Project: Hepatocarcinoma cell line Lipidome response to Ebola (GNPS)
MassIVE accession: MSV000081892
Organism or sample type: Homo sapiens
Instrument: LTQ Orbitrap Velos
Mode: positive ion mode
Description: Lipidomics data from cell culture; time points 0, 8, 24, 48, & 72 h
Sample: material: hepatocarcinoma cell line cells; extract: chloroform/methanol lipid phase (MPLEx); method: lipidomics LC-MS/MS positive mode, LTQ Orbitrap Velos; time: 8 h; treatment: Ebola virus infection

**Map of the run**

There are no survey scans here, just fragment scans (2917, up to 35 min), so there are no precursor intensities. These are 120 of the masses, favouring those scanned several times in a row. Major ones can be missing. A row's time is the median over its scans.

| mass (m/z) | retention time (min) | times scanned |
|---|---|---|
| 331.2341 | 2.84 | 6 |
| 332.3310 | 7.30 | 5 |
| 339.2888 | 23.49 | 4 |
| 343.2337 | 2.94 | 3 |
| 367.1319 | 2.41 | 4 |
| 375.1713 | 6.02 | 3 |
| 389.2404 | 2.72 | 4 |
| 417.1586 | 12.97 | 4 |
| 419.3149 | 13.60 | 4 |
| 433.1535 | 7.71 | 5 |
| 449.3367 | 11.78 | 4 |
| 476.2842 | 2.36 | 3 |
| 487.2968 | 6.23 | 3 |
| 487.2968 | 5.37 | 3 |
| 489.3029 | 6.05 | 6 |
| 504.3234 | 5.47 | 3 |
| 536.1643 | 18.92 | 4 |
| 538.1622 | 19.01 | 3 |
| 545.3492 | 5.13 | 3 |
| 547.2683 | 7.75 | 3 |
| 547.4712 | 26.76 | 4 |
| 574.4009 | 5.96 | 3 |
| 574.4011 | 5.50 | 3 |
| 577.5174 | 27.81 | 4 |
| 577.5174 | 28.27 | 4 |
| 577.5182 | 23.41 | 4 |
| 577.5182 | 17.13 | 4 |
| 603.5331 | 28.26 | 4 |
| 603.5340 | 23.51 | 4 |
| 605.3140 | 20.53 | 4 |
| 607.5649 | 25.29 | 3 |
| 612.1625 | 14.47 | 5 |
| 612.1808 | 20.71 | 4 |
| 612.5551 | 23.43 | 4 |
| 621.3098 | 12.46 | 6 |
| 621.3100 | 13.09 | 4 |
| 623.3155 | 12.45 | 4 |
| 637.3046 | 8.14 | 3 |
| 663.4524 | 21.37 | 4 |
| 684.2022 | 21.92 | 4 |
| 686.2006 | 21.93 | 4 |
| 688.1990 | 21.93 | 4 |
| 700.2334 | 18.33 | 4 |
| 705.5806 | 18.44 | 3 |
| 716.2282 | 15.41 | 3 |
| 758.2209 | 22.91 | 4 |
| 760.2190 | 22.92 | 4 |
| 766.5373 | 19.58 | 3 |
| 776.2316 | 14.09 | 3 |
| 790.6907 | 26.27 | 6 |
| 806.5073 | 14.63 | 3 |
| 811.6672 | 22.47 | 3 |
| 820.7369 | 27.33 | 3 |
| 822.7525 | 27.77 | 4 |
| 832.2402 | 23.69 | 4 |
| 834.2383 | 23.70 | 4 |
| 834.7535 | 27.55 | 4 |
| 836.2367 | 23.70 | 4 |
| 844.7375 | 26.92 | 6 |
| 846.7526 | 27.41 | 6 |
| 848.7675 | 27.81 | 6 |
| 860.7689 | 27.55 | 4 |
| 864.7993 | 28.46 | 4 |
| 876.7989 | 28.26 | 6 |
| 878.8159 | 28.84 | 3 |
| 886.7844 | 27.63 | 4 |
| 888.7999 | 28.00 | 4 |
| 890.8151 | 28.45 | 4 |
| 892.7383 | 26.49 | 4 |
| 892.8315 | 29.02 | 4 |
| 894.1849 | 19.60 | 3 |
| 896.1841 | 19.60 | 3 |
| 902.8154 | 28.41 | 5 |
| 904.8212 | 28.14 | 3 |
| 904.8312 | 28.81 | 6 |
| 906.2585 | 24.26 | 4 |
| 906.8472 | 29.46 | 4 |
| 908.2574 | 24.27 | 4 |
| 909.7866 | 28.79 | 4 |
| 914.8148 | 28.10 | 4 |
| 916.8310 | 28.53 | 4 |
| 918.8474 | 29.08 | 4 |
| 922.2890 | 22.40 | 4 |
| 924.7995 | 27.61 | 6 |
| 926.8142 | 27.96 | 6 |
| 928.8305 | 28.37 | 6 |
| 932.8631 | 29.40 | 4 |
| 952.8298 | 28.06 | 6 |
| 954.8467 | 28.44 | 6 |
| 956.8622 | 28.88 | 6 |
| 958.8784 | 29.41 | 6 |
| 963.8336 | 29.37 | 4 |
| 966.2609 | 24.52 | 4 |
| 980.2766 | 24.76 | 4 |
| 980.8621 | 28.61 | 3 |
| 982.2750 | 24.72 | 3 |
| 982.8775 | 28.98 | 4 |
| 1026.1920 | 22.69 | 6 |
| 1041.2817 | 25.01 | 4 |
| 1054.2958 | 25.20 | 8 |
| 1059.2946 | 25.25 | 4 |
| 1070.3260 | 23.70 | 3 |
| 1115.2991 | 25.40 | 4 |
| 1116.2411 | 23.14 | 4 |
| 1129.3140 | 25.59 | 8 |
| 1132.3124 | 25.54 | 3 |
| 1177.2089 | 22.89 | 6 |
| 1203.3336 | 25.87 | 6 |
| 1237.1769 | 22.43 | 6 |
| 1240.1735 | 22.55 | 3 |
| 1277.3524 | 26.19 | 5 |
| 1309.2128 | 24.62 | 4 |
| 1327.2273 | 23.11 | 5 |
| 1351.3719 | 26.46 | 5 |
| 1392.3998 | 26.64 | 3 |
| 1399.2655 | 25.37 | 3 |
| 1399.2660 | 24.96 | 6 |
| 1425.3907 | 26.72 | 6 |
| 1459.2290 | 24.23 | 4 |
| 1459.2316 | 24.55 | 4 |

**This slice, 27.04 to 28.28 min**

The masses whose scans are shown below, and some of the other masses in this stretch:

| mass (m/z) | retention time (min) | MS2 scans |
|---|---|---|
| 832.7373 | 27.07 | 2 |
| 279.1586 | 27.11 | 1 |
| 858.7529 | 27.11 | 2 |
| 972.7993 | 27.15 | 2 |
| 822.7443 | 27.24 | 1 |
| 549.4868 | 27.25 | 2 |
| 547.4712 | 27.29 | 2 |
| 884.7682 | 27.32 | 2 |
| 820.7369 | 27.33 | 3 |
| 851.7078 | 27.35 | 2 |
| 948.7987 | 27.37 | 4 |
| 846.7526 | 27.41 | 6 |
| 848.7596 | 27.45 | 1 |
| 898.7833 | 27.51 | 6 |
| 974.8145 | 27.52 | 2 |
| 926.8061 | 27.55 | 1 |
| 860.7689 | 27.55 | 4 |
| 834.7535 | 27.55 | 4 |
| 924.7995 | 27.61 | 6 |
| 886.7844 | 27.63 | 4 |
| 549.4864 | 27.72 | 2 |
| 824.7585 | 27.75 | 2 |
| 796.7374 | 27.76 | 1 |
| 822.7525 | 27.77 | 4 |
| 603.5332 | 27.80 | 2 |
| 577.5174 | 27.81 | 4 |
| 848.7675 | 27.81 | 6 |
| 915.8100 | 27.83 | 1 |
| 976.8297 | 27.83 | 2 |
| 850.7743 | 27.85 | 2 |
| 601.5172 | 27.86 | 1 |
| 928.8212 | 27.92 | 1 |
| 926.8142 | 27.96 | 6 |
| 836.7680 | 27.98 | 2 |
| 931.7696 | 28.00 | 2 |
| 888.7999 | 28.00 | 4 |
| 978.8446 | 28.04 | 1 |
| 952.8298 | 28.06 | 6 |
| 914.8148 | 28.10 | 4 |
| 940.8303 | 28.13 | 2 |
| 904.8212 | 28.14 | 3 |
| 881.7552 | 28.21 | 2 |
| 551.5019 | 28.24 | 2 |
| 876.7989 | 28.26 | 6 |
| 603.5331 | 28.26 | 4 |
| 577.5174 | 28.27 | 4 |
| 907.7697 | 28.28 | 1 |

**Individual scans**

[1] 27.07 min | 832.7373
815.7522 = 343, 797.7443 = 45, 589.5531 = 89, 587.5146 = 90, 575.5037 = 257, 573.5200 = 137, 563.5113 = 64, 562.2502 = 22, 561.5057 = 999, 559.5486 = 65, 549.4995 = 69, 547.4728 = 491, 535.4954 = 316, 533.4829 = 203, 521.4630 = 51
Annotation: Ion formula C52H98NO6+; adduct and structure open.

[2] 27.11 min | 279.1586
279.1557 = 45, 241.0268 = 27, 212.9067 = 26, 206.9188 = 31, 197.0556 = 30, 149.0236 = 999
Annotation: C16H23O4+; most likely C16H22O4 as [M+H]+. No structure assigned. Class: Benzene and substituted derivatives.
Possible structures for C16H22O4 [M+H]+ (probability): Dibutyl phthalate, CCCCOC(=O)c1ccccc1C(=O)OCCCC: 0.27 | Diisobutyl phthalate, CC(C)COC(=O)c1ccccc1C(=O)OCC(C)C: 0.08 | Octyl hydrogen phthalate, CCCCCCCCOC(=O)c1ccccc1C(=O)O: 0.07 | 2-Methyl butyl propyl phthalate, CCCOC(=O)c1ccccc1C(=O)OCC(C)CC: 0.03 | not listed: 0.55
Peak assignments: 149.0236 = C8H5O3+

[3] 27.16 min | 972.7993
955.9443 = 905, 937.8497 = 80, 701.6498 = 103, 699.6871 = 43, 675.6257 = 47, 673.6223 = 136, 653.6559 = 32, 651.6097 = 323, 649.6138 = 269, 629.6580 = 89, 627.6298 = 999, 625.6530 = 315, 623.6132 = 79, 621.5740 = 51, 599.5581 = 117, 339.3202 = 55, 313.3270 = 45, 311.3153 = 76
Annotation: Ion formula C63H106NO6+; adduct and structure open.
Peak assignments: 701.6498 = C49H83NO+• | 699.6871 = C44H91O5+ | 651.6097 = C45H79O2+ | 649.6138 = C42H81O4+ | 629.6580 = C44H85O+ | 627.6298 = C40H83O4+ | 625.6530 = C44H83N+• | 623.6132 = C44H79O+

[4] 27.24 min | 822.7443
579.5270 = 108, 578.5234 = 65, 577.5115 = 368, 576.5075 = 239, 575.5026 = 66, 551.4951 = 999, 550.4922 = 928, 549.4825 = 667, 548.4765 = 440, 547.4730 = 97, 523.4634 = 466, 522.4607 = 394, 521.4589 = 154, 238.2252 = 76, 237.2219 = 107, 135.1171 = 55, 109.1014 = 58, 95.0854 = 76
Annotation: Ion formula probably C51H98NO6+. The selected precursor is its M+2 isotope peak.

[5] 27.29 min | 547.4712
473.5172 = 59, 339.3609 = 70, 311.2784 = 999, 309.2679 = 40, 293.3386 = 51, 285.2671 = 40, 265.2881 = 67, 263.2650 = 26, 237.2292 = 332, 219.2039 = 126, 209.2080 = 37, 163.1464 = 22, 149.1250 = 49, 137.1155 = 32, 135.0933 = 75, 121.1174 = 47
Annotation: Ion formula probably C35H63O4+. A better scan would help confirm this. Some main peaks are unassigned, so the spectrum may be mixed.

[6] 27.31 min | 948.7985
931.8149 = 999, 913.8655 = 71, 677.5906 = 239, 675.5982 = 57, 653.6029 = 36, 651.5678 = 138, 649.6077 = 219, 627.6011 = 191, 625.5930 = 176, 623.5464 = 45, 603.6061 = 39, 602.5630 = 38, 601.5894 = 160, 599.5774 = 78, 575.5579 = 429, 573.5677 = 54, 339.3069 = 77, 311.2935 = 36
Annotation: Ion formula probably C61H106NO6+.

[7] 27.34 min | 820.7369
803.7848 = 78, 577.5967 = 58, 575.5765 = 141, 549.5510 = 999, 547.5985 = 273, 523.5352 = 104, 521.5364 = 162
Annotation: Ion formula C51H98NO6+; adduct and structure open. A better scan would help confirm this.

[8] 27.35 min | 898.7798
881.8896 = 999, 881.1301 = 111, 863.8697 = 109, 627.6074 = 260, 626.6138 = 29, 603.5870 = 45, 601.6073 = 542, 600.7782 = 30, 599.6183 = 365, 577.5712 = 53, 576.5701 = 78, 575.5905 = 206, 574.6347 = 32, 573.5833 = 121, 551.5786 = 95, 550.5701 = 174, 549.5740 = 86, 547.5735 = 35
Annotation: Ion formula probably C57H104NO6+. A better scan would help confirm this.

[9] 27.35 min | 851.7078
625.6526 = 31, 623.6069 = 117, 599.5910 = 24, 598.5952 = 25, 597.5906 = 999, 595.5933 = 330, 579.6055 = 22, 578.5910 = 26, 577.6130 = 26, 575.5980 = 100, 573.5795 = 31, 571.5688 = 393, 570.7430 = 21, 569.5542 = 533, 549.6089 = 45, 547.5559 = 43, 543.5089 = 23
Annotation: Ion formula C53H96NaO6+; adduct and structure open. A better scan would help confirm this.

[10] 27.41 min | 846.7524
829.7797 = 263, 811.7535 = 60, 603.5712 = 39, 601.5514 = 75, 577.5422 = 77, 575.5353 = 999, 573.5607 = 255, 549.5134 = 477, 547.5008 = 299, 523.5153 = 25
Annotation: Ion formula probably C53H100NO6+. A better scan would help confirm this.

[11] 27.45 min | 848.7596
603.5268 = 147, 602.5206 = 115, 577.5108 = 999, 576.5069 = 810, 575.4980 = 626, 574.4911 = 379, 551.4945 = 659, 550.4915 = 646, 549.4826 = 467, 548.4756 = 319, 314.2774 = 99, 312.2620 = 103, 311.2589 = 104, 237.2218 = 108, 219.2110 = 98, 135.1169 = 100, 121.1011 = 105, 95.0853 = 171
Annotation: Ion formula probably C53H100NO6+. The selected precursor is its M+2 isotope peak.

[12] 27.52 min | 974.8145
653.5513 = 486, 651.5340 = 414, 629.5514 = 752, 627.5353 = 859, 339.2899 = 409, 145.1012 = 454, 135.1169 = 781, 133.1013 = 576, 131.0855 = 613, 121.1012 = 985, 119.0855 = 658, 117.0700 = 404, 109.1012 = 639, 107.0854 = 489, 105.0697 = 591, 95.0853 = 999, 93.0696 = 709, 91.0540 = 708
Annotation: Ion formula C63H108NO6+; adduct and structure open. Class: Glycerolipids.
Peak assignments: 653.5513 = C43H73O4+ | 651.5340 = C43H71O4+ | 629.5514 = C41H73O4+ | 627.5353 = C41H71O4+ | 339.2899 = C21H39O3+ | 145.1012 = C11H13+ | 135.1169 = C10H15+ | 133.1013 = C10H13+ | 131.0855 = C10H11+ | 121.1012 = C9H13+ | 119.0855 = C9H11+ | 117.0700 = C9H9+ | 109.1012 = C8H13+ | 107.0854 = C8H11+ | 105.0697 = C8H9+ | 95.0853 = C7H11+ | 93.0696 = C7H9+ | 91.0540 = C7H7+

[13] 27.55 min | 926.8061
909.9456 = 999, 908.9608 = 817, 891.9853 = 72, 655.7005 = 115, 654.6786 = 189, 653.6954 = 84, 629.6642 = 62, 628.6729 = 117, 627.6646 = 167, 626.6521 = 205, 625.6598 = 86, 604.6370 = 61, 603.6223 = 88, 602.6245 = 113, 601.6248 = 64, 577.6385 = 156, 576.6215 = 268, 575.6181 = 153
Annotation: Ion formula probably C59H106NO6+. The selected precursor is its M+2 isotope peak.

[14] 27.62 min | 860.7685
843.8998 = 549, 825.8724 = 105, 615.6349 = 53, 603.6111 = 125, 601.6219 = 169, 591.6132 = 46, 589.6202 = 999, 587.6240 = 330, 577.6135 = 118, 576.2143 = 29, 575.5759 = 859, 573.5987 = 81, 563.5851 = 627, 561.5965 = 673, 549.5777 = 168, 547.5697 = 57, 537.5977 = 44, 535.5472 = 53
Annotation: Ion formula probably C54H102NO6+.

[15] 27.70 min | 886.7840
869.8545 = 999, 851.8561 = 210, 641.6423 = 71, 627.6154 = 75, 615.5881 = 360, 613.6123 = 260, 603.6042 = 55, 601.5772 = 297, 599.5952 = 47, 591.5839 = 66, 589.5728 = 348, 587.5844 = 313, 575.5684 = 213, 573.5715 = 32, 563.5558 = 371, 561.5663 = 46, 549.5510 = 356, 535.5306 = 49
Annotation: Ion formula probably C56H104NO6+.

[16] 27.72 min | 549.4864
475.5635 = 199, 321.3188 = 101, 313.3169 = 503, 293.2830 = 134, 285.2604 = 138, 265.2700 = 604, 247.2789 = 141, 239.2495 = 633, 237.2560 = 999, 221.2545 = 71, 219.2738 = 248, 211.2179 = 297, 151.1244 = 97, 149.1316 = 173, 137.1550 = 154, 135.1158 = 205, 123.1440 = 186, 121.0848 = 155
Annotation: Ion formula probably C35H65O4+.

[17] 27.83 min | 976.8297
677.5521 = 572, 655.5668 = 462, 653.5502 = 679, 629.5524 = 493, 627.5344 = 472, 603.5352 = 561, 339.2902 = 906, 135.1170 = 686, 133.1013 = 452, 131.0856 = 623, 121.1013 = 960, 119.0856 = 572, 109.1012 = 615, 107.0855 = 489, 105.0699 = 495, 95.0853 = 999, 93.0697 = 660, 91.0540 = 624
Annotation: triacylglycerol; TG 60:8; C63H106O6; [M+NH4]+.
Peak assignments: 677.5521 = C45H73O4+ | 655.5668 = C43H75O4+ | 653.5502 = C43H73O4+ | 629.5524 = C41H73O4+ | 627.5344 = C41H71O4+ | 603.5352 = C39H71O4+ | 339.2902 = C21H39O3+ | 135.1170 = C10H15+ | 133.1013 = C10H13+ | 131.0856 = C10H11+ | 121.1013 = C9H13+ | 119.0856 = C9H11+ | 109.1012 = C8H13+ | 107.0855 = C8H11+ | 105.0699 = C8H9+ | 95.0853 = C7H11+ | 93.0697 = C7H9+ | 91.0540 = C7H7+

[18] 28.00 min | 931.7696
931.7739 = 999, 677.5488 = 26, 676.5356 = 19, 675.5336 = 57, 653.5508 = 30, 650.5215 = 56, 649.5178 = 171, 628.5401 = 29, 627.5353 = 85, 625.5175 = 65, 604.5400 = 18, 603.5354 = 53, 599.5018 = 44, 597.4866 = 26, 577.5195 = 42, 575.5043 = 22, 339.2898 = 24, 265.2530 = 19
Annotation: C59H104NaO6+; most likely C59H104O6 as [M+Na]+. No structure assigned. Class: Glycerolipids.
Peak assignments: 931.7739 = C59H104NaO6+ (precursor) | 675.5336 = C43H72NaO4+ | 627.5353 = C41H71O4+ | 603.5354 = C39H71O4+ | 577.5195 = C37H69O4+ | 575.5043 = C37H67O4+ | 339.2898 = C21H39O3+ | 265.2530 = C18H33O+

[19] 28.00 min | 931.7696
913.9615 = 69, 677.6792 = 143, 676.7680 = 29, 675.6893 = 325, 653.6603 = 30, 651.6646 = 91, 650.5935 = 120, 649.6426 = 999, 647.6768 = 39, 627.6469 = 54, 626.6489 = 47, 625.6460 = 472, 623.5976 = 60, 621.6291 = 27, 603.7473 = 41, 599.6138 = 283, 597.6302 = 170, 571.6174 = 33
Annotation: Ion formula C59H104NaO6+; adduct and structure open. A better scan would help confirm this.

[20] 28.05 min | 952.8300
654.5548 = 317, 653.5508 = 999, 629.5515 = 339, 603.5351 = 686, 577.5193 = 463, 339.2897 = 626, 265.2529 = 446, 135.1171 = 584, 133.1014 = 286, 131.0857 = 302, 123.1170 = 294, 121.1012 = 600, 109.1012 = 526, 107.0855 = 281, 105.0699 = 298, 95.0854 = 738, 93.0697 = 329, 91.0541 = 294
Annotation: [M+NH4]+ of TG 58:6, C61H106O6 (rule-based lipid annotation).
Peak assignments: 653.5508 = C43H73O4+ | 629.5515 = C41H73O4+ | 603.5351 = C39H71O4+ | 577.5193 = C37H69O4+ | 339.2897 = C21H39O3+ | 265.2529 = C18H33O+ | 135.1171 = C10H15+ | 133.1014 = C10H13+ | 131.0857 = C10H11+ | 123.1170 = C9H15+ | 121.1012 = C9H13+ | 109.1012 = C8H13+ | 107.0855 = C8H11+ | 105.0699 = C8H9+ | 95.0854 = C7H11+ | 93.0697 = C7H9+ | 91.0541 = C7H7+

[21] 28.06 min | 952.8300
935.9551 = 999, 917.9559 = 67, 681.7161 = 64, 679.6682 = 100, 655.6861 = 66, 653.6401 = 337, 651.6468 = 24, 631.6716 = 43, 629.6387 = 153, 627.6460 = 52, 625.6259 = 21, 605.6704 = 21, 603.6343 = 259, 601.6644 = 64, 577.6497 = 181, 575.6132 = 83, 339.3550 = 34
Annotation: Ion formula probably C61H110NO6+. A better scan would help confirm this. Some main peaks are unassigned, so the spectrum may be mixed.

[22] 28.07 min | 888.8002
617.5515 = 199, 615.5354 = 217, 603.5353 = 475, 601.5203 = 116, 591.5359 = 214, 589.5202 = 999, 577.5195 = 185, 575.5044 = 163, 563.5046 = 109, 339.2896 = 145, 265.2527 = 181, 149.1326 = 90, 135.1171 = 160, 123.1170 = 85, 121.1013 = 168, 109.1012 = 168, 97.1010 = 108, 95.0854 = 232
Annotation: triacylglycerol; TG 53:3; C56H102O6; [M+NH4]+.
Peak assignments: 617.5515 = C40H73O4+ | 615.5354 = C40H71O4+ | 603.5353 = C39H71O4+ | 601.5203 = C39H69O4+ | 591.5359 = C38H71O4+ | 589.5202 = C38H69O4+ | 577.5195 = C37H69O4+ | 575.5044 = C37H67O4+ | 563.5046 = C36H67O4+ | 339.2896 = C21H39O3+ | 265.2527 = C18H33O+ | 149.1326 = C11H17+ | 135.1171 = C10H15+ | 123.1170 = C9H15+ | 121.1013 = C9H13+ | 109.1012 = C8H13+ | 97.1010 = C7H13+ | 95.0854 = C7H11+

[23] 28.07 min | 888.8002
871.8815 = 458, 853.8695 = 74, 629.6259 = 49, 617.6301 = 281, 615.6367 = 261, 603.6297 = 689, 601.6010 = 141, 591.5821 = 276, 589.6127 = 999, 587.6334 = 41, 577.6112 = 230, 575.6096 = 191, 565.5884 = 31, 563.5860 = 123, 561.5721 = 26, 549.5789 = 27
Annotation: Ion formula probably C56H106NO6+.

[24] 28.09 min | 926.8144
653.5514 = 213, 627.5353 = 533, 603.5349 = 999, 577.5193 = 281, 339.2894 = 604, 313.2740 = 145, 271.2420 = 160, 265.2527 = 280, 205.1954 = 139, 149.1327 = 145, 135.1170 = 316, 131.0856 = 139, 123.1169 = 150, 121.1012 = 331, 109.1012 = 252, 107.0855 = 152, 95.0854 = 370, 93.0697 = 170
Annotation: Elutes with scan 18, and together they fit one molecule, C59H104O6, as [M+Na]+ there and [M+NH4]+ here. Lipid: TG 56:5 (C59H104O6, [M+NH4]+).
Peak assignments: 653.5514 = C43H73O4+ | 627.5353 = C41H71O4+ | 603.5349 = C39H71O4+ | 577.5193 = C37H69O4+ | 339.2894 = C21H39O3+ | 313.2740 = C19H37O3+ | 271.2420 = C20H31+ | 265.2527 = C18H33O+ | 205.1954 = C15H25+ | 149.1327 = C11H17+ | 135.1170 = C10H15+ | 131.0856 = C10H11+ | 123.1169 = C9H15+ | 121.1012 = C9H13+ | 109.1012 = C8H13+ | 107.0855 = C8H11+ | 95.0854 = C7H11+ | 93.0697 = C7H9+

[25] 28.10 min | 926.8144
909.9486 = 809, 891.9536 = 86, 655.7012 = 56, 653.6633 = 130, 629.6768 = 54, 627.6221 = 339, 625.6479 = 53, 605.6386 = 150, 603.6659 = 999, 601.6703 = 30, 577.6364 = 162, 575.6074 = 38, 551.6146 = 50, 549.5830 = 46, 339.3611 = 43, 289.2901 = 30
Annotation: Comes out with scan 18, and together they fit one molecule, C59H104O6, as [M+Na]+ there and [M+NH4]+ here. The ion is then C59H108NO6+.

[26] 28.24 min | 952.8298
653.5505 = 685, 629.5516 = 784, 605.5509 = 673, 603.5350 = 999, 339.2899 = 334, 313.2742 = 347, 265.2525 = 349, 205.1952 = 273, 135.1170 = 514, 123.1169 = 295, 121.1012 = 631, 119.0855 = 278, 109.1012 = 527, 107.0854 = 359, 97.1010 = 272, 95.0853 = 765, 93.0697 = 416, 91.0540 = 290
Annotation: triacylglycerol; TG 58:6; C61H106O6; [M+NH4]+.
Peak assignments: 653.5505 = C43H73O4+ | 629.5516 = C41H73O4+ | 605.5509 = C39H73O4+ | 603.5350 = C39H71O4+ | 339.2899 = C21H39O3+ | 313.2742 = C19H37O3+ | 265.2525 = C18H33O+ | 205.1952 = C15H25+ | 135.1170 = C10H15+ | 123.1169 = C9H15+ | 121.1012 = C9H13+ | 119.0855 = C9H11+ | 109.1012 = C8H13+ | 107.0854 = C8H11+ | 97.1010 = C7H13+ | 95.0853 = C7H11+ | 93.0697 = C7H9+ | 91.0540 = C7H7+

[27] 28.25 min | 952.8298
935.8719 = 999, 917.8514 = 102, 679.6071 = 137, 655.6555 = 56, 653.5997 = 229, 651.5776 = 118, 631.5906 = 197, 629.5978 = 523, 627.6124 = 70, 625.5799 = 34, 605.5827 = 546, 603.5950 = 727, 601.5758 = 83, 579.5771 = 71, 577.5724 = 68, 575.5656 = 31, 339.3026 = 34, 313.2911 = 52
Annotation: Ion formula probably C61H110NO6+.

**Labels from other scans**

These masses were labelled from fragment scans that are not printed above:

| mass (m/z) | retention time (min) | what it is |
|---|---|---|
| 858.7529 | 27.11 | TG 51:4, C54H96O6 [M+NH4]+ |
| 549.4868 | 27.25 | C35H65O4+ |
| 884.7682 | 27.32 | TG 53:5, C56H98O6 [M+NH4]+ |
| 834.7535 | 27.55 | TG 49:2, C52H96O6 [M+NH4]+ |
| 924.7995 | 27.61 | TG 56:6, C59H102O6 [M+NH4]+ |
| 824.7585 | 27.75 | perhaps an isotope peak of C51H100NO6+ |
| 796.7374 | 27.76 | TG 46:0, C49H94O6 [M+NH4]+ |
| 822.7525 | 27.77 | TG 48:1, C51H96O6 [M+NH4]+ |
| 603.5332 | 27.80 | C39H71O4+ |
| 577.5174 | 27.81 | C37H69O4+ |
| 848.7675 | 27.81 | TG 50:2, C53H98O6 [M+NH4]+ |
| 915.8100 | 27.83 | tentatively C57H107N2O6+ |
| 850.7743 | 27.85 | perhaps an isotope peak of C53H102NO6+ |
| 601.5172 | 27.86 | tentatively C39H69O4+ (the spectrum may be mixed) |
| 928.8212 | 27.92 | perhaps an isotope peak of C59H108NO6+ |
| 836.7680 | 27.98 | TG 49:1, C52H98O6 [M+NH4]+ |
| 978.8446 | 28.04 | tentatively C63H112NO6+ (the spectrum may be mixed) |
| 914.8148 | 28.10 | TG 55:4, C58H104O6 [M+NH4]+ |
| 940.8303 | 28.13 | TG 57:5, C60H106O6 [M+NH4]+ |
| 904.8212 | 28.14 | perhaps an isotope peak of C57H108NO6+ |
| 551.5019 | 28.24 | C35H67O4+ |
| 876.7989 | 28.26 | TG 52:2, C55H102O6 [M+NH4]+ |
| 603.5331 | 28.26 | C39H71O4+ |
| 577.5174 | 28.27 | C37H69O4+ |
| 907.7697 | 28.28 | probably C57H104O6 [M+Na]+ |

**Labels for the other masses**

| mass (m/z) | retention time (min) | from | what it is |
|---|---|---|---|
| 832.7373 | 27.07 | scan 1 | probably C52H98NO6+ |
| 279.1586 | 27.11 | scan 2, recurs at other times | probably C16H22O4 [M+H]+ (perhaps background, or a peak's tail) |
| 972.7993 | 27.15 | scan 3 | C63H106NO6+ |
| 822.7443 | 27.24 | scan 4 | perhaps an isotope peak of C51H98NO6+ |
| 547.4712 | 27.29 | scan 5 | tentatively C35H63O4+ (the spectrum may be mixed) |
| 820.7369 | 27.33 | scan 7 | probably C51H98NO6+ |
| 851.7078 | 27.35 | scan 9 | probably C53H96NaO6+ |
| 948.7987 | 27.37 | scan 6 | tentatively C61H106NO6+ |
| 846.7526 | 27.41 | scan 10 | tentatively C53H100NO6+ |
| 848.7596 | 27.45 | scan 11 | perhaps an isotope peak of C53H100NO6+ |
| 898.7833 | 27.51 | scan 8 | tentatively C57H104NO6+ |
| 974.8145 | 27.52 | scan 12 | C63H108NO6+ |
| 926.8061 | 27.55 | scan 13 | perhaps an isotope peak of C59H106NO6+ |
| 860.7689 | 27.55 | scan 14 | tentatively C54H102NO6+ |
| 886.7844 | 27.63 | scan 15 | tentatively C56H104NO6+ |
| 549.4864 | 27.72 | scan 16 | tentatively C35H65O4+ |
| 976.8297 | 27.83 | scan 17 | TG 60:8, C63H106O6 [M+NH4]+ |
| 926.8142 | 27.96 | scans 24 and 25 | TG 56:5, C59H104O6 [M+NH4]+ |
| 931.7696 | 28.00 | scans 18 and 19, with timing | probably [M+Na]+ of the molecule that gives 926.8142 (TG 56:5) |
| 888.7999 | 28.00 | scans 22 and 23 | TG 53:3, C56H102O6 [M+NH4]+ |
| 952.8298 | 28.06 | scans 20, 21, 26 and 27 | TG 58:6, C61H106O6 [M+NH4]+ |
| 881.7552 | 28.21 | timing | probably [M+Na]+ of the molecule that gives 876.7989 (TG 52:2) |

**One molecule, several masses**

- At 27.96 min, 2 masses probably come from one molecule, TG 56:5 (C59H104O6): 926.8142 [M+NH4]+ and 931.7696 [M+Na]+.
- At 28.26 min, 2 masses probably come from one molecule, TG 52:2 (C55H102O6): 876.7989 [M+NH4]+ and 881.7552 [M+Na]+.